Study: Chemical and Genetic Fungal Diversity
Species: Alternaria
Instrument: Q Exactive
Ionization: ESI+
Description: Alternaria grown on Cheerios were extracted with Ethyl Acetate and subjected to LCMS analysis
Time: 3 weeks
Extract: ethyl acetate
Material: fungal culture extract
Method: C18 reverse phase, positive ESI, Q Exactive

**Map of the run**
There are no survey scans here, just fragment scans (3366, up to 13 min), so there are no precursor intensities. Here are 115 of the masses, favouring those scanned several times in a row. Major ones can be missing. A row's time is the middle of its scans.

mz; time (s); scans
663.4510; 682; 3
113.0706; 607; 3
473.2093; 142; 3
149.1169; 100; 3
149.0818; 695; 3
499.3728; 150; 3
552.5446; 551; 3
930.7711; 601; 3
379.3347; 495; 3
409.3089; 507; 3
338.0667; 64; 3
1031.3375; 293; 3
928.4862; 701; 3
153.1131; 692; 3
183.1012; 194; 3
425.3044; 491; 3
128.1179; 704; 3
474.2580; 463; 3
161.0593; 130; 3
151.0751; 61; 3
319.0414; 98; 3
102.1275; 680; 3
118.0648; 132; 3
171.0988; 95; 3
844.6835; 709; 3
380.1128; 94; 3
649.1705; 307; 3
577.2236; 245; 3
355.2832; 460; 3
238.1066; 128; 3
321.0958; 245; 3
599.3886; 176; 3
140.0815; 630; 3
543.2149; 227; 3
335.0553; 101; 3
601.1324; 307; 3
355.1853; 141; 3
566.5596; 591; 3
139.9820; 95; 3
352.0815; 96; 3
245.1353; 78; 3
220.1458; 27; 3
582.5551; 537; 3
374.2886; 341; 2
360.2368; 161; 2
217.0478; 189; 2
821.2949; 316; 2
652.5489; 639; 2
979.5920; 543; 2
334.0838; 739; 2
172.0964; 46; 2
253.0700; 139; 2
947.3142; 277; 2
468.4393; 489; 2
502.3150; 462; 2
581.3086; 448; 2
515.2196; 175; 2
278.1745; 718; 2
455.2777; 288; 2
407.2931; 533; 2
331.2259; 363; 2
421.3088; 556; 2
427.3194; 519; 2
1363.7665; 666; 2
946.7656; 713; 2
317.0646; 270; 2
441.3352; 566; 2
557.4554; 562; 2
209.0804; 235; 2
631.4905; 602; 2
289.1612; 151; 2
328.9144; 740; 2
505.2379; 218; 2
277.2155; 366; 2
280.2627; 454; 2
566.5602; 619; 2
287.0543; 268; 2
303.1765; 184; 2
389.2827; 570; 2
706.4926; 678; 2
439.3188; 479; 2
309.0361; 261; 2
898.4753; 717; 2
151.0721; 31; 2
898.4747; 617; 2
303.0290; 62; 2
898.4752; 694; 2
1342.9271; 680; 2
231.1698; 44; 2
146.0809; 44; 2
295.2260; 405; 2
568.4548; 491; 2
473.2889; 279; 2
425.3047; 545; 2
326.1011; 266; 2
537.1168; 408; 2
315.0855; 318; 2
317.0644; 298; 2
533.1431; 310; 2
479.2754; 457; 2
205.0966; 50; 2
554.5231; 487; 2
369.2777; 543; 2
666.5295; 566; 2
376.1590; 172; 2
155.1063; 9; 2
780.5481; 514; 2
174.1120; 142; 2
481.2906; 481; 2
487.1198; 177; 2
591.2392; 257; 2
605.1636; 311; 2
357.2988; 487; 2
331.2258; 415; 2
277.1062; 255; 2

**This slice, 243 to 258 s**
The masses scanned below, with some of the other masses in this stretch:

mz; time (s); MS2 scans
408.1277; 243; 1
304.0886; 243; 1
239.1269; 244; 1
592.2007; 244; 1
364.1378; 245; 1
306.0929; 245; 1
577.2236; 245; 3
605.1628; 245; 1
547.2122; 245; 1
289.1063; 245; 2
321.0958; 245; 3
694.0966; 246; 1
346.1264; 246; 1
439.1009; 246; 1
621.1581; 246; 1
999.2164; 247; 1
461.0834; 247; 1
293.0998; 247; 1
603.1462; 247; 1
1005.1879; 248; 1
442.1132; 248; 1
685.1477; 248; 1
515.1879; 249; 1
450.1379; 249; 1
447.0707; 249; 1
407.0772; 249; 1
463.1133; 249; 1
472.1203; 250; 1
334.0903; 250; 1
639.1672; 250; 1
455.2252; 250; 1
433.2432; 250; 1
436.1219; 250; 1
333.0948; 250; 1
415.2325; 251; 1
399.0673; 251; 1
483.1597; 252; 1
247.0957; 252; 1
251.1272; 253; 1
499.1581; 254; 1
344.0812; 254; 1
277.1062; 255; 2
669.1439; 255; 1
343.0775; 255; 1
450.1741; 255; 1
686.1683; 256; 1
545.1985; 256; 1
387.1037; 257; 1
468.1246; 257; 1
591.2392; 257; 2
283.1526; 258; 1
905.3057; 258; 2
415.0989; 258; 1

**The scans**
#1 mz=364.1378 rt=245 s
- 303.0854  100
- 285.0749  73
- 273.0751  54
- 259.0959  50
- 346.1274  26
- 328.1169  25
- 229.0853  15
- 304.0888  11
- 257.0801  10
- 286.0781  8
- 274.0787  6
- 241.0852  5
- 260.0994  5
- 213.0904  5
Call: Ion C18H22NO7+, likely [M+H]+ of C18H21NO7; structure open. (p = 0.99).
Fragment ions:
213.0904 C14H13O2+
229.0853 C14H13O3+
241.0852 C15H13O3+
257.0801 C15H13O4+
259.0959 C15H15O4+
273.0751 C15H13O5+ (loss of C3H9NO2)
285.0749 C16H13O5+
303.0854 C16H15O6+ (loss of C2H7NO)
328.1169 C18H18NO5+ (loss of 2 H2O)
346.1274 C18H20NO6+ (loss of H2O)

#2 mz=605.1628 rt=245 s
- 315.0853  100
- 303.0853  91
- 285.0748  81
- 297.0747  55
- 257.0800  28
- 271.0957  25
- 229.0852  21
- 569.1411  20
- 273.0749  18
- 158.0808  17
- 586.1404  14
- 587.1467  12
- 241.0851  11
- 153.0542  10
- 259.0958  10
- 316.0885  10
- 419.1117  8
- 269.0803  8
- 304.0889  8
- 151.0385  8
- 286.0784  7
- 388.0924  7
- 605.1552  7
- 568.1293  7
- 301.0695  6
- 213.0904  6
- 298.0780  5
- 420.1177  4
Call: Ion formula C32H29O12+; adduct and structure open. (p = 0.97).
Fragment ions:
151.0385 C8H7O3+
153.0542 C8H9O3+
213.0904 C14H13O2+
229.0852 C14H13O3+
241.0851 C15H13O3+
257.0800 C15H13O4+
259.0958 C15H15O4+
269.0803 C16H13O4+
271.0957 C16H15O4+
273.0749 C15H13O5+
285.0748 C16H13O5+
297.0747 C17H13O5+
301.0695 C16H13O6+
303.0853 C16H15O6+
315.0853 C17H15O6+
419.1117 C24H19O7+
569.1411 C32H25O10+ (loss of 2 H2O)

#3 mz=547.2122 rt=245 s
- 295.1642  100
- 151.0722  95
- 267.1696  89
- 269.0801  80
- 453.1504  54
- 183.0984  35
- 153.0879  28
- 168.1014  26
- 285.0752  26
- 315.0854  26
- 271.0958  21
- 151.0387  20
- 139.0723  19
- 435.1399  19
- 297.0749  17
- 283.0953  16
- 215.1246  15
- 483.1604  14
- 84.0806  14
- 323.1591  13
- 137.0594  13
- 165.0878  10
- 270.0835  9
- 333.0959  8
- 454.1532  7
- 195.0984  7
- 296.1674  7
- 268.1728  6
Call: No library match. No confident formula. Small ions: 137.0594 C8H9O2+, 84.0806 C5H10N+.

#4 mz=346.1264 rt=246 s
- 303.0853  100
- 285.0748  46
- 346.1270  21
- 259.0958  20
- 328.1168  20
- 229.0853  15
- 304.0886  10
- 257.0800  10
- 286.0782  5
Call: Appears at about the same time as scan 1, and together they fit one molecule, C18H21NO7, as [M+H]+ there and [M+H-H2O]+ here. Without that clue: Tentative composition C16H21NNaO6+. This scan alone may not settle the call.

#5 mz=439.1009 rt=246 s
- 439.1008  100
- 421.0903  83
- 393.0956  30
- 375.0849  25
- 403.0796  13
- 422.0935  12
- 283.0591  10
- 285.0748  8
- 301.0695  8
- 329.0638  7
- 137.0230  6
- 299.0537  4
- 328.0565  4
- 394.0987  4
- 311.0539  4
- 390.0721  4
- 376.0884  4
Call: Ion formula C23H19O9+; adduct and structure open. (p = 1.00).
Fragment ions:
137.0230 C7H5O3+
283.0591 C16H11O5+
285.0748 C16H13O5+
299.0537 C16H11O6+
301.0695 C16H13O6+
311.0539 C17H11O6+
329.0638 C17H13O7+
375.0849 C22H15O6+ (loss of CH2O2 + H2O)
393.0956 C22H17O7+ (loss of CH2O2)
403.0796 C23H15O7+ (loss of 2 H2O)
421.0903 C23H17O8+ (loss of H2O)
439.1008 C23H19O9+ precursor

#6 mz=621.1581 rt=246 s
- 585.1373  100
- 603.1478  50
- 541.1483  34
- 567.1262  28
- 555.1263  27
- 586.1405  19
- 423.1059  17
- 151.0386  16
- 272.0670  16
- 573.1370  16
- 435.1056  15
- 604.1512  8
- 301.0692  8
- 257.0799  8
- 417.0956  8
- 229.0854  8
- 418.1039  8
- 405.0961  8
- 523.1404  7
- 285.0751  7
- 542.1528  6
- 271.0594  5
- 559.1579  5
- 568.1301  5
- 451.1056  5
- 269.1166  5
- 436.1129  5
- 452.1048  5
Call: Tentative composition C32H29O13+. Another ion of the same compound would help confirm this. (p = 0.72).
Fragment ions:
151.0386 C8H7O3+
229.0854 C14H13O3+
257.0799 C15H13O4+
269.1166 C17H17O3+
271.0594 C15H11O5+
272.0670 C15H12O5+•
285.0751 C16H13O5+
301.0692 C16H13O6+
405.0961 C23H17O7+
417.0956 C24H17O7+
423.1059 C23H19O8+
435.1056 C24H19O8+
541.1483 C31H25O9+ (loss of CH4O4)
555.1263 C31H23O10+
559.1579 C31H27O10+ (loss of CH2O3)
567.1262 C32H23O10+ (loss of 3 H2O)
573.1370 C31H25O11+ (loss of CH4O2)
585.1373 C32H25O11+ (loss of 2 H2O)
603.1478 C32H27O12+ (loss of H2O)

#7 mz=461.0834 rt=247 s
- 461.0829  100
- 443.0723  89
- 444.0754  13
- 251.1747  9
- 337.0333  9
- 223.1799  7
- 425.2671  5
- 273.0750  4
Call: Ion C23H18NaO9+, likely [M+Na]+ of C23H18O9; structure open. Another ion of the same compound would help confirm this. (p = 0.90).
Fragment ions:
273.0750 C15H13O5+
443.0723 C23H16NaO8+ (loss of H2O)
461.0829 C23H18NaO9+ precursor

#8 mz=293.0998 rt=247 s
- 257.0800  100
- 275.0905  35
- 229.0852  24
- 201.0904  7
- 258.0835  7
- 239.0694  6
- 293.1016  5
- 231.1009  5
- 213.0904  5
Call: Tentative: Altenuene (C15H16O6, [M+H]+), COc1cc(O)c2c(c1)C1=CC(O)C(O)CC1(C)OC2=O, or a close isomer.
Fragment ions:
201.0904 C13H13O2+ (loss of C2H4O4)
213.0904 C14H13O2+ (loss of CH4O4)
229.0852 C14H13O3+ (loss of CH2O2 + H2O)
231.1009 C14H15O3+ (loss of CH2O3)
239.0694 C15H11O3+ (loss of 3 H2O)
257.0800 C15H13O4+ (loss of 2 H2O)
275.0905 C15H15O5+ (loss of H2O)
293.1016 C15H17O6+ precursor

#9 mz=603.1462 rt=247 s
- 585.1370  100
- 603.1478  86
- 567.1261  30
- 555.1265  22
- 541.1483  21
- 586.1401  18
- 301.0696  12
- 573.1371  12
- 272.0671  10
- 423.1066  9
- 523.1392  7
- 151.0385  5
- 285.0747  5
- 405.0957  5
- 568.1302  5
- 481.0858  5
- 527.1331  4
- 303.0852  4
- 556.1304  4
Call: Ion C32H27O12+, likely [M+H]+ of C32H26O12; structure open. (p = 0.78).
Fragment ions:
151.0385 C8H7O3+
272.0671 C15H12O5+•
285.0747 C16H13O5+
301.0696 C16H13O6+
303.0852 C16H15O6+
405.0957 C23H17O7+
423.1066 C23H19O8+
527.1331 C30H23O9+ (loss of C2H4O3)
541.1483 C31H25O9+ (loss of CH2O3)
555.1265 C31H23O10+ (loss of CH4O2)
567.1261 C32H23O10+ (loss of 2 H2O)
573.1371 C31H25O11+ (loss of CH2O)
585.1370 C32H25O11+ (loss of H2O)
603.1478 C32H27O12+ precursor

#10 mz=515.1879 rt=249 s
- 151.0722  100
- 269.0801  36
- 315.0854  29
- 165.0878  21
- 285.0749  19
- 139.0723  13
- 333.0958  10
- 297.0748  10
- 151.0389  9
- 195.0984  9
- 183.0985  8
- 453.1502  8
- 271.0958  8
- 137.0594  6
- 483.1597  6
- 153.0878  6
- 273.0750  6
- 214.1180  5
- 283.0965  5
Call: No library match. No confident formula. Small ions: 137.0594 C8H9O2+.

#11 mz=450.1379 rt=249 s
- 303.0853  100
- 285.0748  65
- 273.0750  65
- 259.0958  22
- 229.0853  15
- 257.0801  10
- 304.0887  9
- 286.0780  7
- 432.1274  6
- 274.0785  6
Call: Ion formula C21H24NO10+; adduct and structure open. (p = 1.00).
Fragment ions:
229.0853 C14H13O3+
257.0801 C15H13O4+
259.0958 C15H15O4+
273.0750 C15H13O5+
285.0748 C16H13O5+
303.0853 C16H15O6+
432.1274 C21H22NO9+ (loss of H2O)

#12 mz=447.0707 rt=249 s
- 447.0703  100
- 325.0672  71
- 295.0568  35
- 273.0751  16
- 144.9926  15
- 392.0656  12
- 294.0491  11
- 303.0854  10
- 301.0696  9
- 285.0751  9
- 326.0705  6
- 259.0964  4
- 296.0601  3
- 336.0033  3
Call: Ion C19H20NaO9S+, likely [M+Na]+ of C19H20O9S; structure open. (p = 0.95).
Fragment ions:
144.9926 C3H6NaO3S+
259.0964 C15H15O4+
294.0491 C15H11NaO5+•
295.0568 C15H12NaO5+
301.0696 C16H13O6+
303.0854 C16H15O6+
325.0672 C16H14NaO6+
447.0703 C19H20NaO9S+ precursor

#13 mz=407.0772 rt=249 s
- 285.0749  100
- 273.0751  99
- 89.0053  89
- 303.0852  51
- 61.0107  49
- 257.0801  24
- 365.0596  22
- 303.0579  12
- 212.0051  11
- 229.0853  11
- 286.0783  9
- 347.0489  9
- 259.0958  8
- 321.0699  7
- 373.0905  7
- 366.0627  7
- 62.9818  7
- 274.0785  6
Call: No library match. Formula candidates: C11H23N2O10S2+ 0.37.

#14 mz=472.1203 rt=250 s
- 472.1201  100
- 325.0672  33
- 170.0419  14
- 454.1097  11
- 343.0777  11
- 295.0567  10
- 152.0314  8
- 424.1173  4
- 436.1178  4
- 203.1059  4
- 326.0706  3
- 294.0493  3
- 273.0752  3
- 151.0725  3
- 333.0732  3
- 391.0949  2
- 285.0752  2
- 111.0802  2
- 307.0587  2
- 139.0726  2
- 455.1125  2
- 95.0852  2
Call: Ion C21H23NNaO10+, likely [M+Na]+ of C21H23NO10; structure open. (p = 0.96).
Fragment ions:
95.0852 C7H11+
111.0802 C7H11O+
139.0726 C6H12NaO2+
151.0725 C7H12NaO2+
152.0314 C5H7NNaO3+
170.0419 C5H9NNaO4+
203.1059 C13H15O2+
273.0752 C15H13O5+
285.0752 C16H13O5+
294.0493 C15H11NaO5+•
295.0567 C15H12NaO5+
307.0587 C18H11O5+
325.0672 C16H14NaO6+
333.0732 C18H14NaO5+
343.0777 C16H16NaO7+
454.1097 C21H21NNaO9+ (loss of H2O)
472.1201 C21H23NNaO10+ precursor

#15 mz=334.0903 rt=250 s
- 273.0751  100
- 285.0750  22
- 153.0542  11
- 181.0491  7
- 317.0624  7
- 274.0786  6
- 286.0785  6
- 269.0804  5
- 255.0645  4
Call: Probably not a sample metabolite as such: calcium adduct ion, CaC16H22O3S+. (p = 0.59)

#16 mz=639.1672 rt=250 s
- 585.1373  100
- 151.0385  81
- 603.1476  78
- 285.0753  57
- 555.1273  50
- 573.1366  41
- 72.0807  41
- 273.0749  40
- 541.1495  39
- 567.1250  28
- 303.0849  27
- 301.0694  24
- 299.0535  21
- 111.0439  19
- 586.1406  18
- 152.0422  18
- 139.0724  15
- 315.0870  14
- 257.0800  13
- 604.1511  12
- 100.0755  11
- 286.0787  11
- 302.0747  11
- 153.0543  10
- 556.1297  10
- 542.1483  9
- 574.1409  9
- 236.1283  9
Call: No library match. No confident formula. Mass differences fit 2 H2O to 603.1476, 3 H2O to 585.1373. Small ions: 153.0543 C8H9O3+, 111.0439 C6H7O2+, 100.0755 C5H10NO+, 72.0807 C4H10N+.

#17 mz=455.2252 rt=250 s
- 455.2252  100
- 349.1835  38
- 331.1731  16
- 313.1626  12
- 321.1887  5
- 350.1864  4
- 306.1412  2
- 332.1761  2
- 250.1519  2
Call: Tentatively CC(C)CC1NC(=O)C(C)N(C)C(=O)CNC(=O)C(C(O)c2ccccc2)N(C)C1=O or a related isomer (C22H32N4O5, [M+Na]+). (p = 0.52).
Fragment ions:
250.1519 C11H21N3NaO2+
306.1412 C13H21N3NaO4+
313.1626 C15H22N4NaO2+
321.1887 C14H26N4NaO3+
331.1731 C15H24N4NaO3+
349.1835 C15H26N4NaO4+
455.2252 C22H32N4NaO5+ precursor

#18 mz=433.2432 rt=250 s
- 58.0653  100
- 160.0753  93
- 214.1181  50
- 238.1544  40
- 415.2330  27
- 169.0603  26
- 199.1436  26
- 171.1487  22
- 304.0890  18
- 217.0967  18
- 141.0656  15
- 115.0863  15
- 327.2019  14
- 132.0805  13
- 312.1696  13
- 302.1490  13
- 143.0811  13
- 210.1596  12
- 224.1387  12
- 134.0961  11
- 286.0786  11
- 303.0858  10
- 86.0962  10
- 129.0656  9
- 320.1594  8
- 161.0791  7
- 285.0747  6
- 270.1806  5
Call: Elutes with scan 17, and the two masses fit one molecule, C22H32N4O5, as [M+Na]+ there and [M+H]+ here. Tentatively CC(C)CC1NC(=O)C(C)N(C)C(=O)CNC(=O)C(C(O)c2ccccc2)N(C)C1=O or a related isomer (C22H32N4O5, [M+H]+). (p = 0.66).
Fragment ions:
58.0653 C3H8N+
86.0962 C5H12N+
115.0863 C5H11N2O+
129.0656 C5H9N2O2+
132.0805 C9H10N+
134.0961 C9H12N+
141.0656 C6H9N2O2+
143.0811 C6H11N2O2+
160.0753 C10H10NO+
169.0603 C7H9N2O3+
171.1487 C9H19N2O+
199.1436 C10H19N2O2+
210.1596 C11H20N3O+
214.1181 C9H16N3O3+
217.0967 C12H13N2O2+
224.1387 C11H18N3O2+
238.1544 C12H20N3O2+
270.1806 C13H24N3O3+
302.1490 C16H20N3O3+
312.1696 C18H22N3O2+
320.1594 C16H22N3O4+
327.2019 C15H27N4O4+
415.2330 C22H31N4O4+ (loss of H2O)

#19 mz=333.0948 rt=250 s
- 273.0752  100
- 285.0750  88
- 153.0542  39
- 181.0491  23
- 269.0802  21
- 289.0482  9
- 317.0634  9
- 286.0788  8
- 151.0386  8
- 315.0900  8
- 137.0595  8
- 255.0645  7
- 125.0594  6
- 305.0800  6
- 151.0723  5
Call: Tentative composition C17H17O7+. (p = 0.51).
Fragment ions:
125.0594 C7H9O2+
137.0595 C8H9O2+
151.0386 C8H7O3+
153.0542 C8H9O3+
181.0491 C9H9O4+
255.0645 C15H11O4+ (loss of C2H6O3)
269.0802 C16H13O4+ (loss of CH2O2 + H2O)
273.0752 C15H13O5+ (loss of C2H4O2)
285.0750 C16H13O5+ (loss of CH4O2)

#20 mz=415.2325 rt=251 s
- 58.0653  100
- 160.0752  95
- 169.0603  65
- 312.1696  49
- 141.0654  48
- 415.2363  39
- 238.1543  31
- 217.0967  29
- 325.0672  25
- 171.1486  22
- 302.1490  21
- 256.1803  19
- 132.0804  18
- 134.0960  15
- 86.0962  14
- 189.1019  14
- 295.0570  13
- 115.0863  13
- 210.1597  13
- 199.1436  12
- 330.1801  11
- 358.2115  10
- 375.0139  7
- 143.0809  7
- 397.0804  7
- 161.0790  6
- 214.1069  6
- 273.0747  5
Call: Tentatively Tentoxin, CC(C)CC1NC(=O)C(C)N(C)C(=O)CNC(=O)C(=Cc2ccccc2)N(C)C1=O or a related isomer (C22H30N4O4, [M+H]+). (p = 0.67). Likely class: Carboxylic acids and derivatives.
Fragment ions:
58.0653 C3H8N+
86.0962 C5H12N+
115.0863 C5H11N2O+
132.0804 C9H10N+
134.0960 C9H12N+
141.0654 C6H9N2O2+
143.0809 C6H11N2O2+
160.0752 C10H10NO+
169.0603 C7H9N2O3+
171.1486 C9H19N2O+
189.1019 C11H13N2O+
199.1436 C10H19N2O2+
210.1597 C11H20N3O+
214.1069 C10H16NO4+
217.0967 C12H13N2O2+
238.1543 C12H20N3O2+
256.1803 C16H22N3+
302.1490 C16H20N3O3+
312.1696 C18H22N3O2+
330.1801 C18H24N3O3+ (loss of C4H7NO)
358.2115 C20H28N3O3+ (loss of C2H3NO)
415.2363 C22H31N4O4+ precursor

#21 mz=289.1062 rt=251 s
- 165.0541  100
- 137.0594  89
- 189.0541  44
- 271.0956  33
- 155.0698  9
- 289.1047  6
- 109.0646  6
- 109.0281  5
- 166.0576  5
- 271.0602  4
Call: Ion C16H17O5+, likely [M+H]+ of C16H16O5; structure open. (p = 0.86).
Possible structures for C16H16O5 [M+H]+ (probability):
24% Ascomfuran A, COc1cc(O)c2c(c1)COC2c1c(O)cc(C)cc1O
76% other
Fragment ions:
109.0281 C6H5O2+
109.0646 C7H9O+
137.0594 C8H9O2+
155.0698 C8H11O3+
165.0541 C9H9O3+
189.0541 C11H9O3+
271.0956 C16H15O4+ (loss of H2O)
289.1047 C16H17O5+ precursor

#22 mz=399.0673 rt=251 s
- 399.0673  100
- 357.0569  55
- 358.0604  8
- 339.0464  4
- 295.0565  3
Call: Ion C18H16NaO9+, likely [M+Na]+ of C18H16O9; structure open. (p = 0.91).
Fragment ions:
295.0565 C15H12NaO5+
339.0464 C16H12NaO7+ (loss of C2H4O2)
357.0569 C16H14NaO8+ (loss of C2H2O)
399.0673 C18H16NaO9+ precursor

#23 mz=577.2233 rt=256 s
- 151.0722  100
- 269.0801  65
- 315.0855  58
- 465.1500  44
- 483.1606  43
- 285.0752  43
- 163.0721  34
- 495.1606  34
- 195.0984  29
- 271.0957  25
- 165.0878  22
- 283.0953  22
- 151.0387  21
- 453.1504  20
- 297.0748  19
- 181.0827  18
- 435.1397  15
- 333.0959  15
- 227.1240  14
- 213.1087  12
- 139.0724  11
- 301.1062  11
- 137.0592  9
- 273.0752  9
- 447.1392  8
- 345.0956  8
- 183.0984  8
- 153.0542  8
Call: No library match. Formula candidates: C27H38NaO12+ 0.29. Small ions: 153.0542 C8H9O3+.

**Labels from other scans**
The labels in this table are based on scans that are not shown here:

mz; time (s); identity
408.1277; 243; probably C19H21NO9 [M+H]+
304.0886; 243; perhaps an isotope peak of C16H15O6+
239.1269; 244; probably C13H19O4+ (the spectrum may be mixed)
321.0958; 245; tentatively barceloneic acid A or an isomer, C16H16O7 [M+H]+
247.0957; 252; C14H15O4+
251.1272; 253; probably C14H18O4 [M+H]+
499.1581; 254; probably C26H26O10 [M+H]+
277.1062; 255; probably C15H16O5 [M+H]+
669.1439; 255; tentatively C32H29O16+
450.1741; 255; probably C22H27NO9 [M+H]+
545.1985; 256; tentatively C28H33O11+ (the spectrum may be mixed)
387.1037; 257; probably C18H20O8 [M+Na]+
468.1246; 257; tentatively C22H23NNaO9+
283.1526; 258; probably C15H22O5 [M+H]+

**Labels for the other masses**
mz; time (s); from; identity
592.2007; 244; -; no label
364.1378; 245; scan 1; probably C18H21NO7 [M+H]+
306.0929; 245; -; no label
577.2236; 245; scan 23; no label
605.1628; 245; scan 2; C32H29O12+
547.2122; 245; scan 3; no label
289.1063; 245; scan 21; probably C16H16O5 [M+H]+
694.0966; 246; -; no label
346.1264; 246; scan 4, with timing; tentatively C16H21NNaO6+, though it may just be [M+H-H2O]+ of the molecule that gives 364.1378 (C18H21NO7)
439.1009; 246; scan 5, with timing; probably [M+H]+ of the molecule that gives 461.0834 (C23H18O9)
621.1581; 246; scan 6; tentatively C32H29O13+
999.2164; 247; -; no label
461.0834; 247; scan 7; probably C23H18O9 [M+Na]+
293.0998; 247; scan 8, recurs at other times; tentatively Altenuene or an isomer, C15H16O6 [M+H]+ (perhaps background, or a peak's tail)
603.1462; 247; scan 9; probably C32H26O12 [M+H]+
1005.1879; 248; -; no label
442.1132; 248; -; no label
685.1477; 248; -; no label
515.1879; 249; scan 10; no label
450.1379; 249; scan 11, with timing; probably [M+H]+ of the molecule that gives 472.1203 (C21H23NO10)
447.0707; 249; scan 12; probably C19H20O9S [M+Na]+
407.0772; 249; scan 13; no label
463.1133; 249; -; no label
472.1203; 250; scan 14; probably C21H23NO10 [M+Na]+
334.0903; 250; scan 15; probably a calcium adduct ion
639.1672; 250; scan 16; no label
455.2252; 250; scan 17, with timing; probably [M+Na]+ of the molecule that gives 433.2432 (C22H32N4O5)
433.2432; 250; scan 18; tentatively CC(C)CC1NC(=O)C(C)N(C)C(=O)CNC(=O)C(C(O)c2ccccc2)N(C)C1=O or an isomer, C22H32N4O5 [M+H]+
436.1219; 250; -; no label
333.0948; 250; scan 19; tentatively C17H17O7+
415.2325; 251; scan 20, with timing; tentatively Tentoxin or an isomer, C22H30N4O4 [M+H]+, though it may just be [M+H-H2O]+ of the molecule that gives 433.2432 (C22H32N4O5)
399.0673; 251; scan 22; probably C18H16O9 [M+Na]+
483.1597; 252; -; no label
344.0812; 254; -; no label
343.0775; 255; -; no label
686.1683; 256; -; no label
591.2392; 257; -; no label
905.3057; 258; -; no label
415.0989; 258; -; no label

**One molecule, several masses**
- At 247 s, 2 masses probably come from one molecule, C23H18O9: 461.0834 [M+Na]+ and 439.1009 [M+H]+.
- At 250 s, 2 masses probably come from one molecule, C21H23NO10: 472.1203 [M+Na]+ and 450.1379 [M+H]+.
- At 250 s, 2 masses probably come from one molecule, tentatively CC(C)CC1NC(=O)C(C)N(C)C(=O)CNC(=O)C(C(O)c2ccccc2)N(C)C1=O or an isomer (C22H32N4O5): 433.2432 [M+H]+ and 455.2252 [M+Na]+.